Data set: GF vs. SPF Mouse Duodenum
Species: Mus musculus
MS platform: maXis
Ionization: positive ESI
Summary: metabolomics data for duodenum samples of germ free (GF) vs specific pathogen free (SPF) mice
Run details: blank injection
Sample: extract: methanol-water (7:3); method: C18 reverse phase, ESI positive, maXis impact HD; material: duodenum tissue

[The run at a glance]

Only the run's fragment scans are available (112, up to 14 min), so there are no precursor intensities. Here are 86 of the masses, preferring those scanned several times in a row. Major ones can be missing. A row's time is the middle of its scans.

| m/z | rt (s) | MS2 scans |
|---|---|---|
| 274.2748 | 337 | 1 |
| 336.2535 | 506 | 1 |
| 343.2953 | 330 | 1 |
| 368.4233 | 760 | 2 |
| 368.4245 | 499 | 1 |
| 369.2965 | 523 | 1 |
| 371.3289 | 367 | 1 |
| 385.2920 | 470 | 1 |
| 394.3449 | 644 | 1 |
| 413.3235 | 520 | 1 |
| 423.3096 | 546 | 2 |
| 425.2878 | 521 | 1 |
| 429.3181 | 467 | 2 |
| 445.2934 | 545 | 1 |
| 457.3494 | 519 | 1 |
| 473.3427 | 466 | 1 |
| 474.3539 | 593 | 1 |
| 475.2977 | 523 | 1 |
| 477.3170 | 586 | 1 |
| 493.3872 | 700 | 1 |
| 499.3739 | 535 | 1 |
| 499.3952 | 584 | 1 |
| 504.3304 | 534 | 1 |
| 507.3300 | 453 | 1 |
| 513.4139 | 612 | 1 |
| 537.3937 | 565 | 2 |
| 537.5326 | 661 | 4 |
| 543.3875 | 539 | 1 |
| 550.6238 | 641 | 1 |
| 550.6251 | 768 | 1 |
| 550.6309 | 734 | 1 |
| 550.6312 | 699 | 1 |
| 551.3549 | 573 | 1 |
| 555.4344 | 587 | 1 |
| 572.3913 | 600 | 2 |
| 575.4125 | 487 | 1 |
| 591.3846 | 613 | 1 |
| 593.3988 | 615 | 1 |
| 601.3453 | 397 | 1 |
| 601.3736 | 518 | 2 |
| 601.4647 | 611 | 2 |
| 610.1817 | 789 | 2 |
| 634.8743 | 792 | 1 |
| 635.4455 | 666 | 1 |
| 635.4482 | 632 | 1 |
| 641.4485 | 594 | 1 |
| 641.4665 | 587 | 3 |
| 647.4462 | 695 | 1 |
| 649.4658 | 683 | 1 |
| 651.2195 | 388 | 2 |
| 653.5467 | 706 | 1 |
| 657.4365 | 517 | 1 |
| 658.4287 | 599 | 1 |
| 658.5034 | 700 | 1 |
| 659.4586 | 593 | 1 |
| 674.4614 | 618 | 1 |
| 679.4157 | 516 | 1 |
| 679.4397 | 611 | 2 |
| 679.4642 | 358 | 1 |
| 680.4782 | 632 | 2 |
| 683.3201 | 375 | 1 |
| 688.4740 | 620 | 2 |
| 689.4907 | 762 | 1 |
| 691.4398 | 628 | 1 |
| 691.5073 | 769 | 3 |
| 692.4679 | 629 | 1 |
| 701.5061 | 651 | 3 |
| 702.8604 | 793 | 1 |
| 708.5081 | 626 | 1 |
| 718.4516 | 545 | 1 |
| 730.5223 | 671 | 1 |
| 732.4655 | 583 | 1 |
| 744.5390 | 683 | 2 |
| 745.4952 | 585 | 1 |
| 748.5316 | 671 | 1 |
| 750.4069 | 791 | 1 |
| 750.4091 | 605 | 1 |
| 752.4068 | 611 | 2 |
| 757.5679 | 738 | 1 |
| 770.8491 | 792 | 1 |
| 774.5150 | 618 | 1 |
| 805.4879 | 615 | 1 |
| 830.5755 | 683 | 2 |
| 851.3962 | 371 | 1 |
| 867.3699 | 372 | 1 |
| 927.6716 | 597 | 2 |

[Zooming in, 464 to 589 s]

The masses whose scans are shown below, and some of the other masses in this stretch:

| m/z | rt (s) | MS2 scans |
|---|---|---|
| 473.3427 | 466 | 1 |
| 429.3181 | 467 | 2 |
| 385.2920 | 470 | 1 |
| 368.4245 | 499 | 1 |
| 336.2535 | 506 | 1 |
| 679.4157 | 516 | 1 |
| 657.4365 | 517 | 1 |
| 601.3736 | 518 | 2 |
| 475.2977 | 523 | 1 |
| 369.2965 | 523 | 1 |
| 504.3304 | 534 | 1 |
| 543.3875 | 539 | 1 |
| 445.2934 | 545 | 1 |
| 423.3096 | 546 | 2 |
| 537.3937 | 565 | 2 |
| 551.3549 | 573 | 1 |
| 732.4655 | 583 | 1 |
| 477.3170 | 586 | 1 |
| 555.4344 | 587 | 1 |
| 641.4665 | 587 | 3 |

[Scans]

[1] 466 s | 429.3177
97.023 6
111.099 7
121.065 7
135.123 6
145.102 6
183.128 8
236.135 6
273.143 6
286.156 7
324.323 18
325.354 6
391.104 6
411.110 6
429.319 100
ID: Small ions: 145.102 C11H13+, 121.065 C8H9O+. Formula: undetermined. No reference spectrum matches.

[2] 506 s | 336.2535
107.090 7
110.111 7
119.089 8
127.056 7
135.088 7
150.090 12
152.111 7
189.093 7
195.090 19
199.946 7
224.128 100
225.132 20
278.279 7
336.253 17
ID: Composition C20H34NO3+; not identified further.

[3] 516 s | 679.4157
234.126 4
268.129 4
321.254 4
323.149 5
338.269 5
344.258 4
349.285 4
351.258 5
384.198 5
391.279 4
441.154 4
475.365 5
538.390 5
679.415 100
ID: Tentative composition C39H60NaO8+. Another ion of the same compound would help confirm this.

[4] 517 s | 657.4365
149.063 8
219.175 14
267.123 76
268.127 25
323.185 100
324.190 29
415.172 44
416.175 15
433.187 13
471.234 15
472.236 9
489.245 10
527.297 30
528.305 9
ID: Tentative composition C39H61O8+. Another ion of the same compound would help confirm this.

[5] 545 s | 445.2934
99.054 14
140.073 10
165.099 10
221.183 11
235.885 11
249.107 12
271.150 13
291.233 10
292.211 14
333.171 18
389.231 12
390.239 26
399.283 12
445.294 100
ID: Mass differences fit C4H8 to 389.231. Tentative composition C25H42NaO5+. Another ion of the same compound would help confirm this.

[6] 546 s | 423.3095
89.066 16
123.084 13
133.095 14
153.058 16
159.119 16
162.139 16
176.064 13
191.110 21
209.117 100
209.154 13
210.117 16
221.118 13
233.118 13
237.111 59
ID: Tentative composition C25H43O5+. Much of the strong signal is not assigned to this ion.

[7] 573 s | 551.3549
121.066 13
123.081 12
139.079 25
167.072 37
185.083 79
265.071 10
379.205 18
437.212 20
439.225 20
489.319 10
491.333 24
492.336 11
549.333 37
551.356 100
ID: Mass differences fit C2H4O2 to 491.333. Small ions: 123.081 C8H11O+. Formula: undetermined. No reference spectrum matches.

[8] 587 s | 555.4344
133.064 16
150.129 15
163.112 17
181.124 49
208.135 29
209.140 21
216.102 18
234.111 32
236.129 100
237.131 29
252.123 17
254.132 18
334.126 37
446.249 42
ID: Small ions: 163.112 C11H15O+. Formula: undetermined. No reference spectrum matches.

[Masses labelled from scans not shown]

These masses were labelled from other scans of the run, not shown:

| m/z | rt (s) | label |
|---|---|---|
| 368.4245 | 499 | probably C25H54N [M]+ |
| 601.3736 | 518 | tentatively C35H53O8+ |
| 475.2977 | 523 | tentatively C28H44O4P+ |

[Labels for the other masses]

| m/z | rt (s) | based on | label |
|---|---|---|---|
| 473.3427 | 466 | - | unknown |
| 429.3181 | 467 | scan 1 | unknown |
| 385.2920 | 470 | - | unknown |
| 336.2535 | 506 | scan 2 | C20H34NO3+ |
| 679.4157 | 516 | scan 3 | tentatively C39H60NaO8+ |
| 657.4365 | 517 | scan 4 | tentatively C39H61O8+ |
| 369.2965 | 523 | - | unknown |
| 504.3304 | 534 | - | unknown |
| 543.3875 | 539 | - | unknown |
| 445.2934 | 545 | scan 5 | tentatively C25H42NaO5+ |
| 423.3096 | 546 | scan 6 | tentatively C25H43O5+ (the spectrum may be mixed) |
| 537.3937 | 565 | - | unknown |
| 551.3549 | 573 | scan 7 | unknown |
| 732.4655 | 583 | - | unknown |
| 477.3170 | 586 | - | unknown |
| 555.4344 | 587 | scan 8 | unknown |
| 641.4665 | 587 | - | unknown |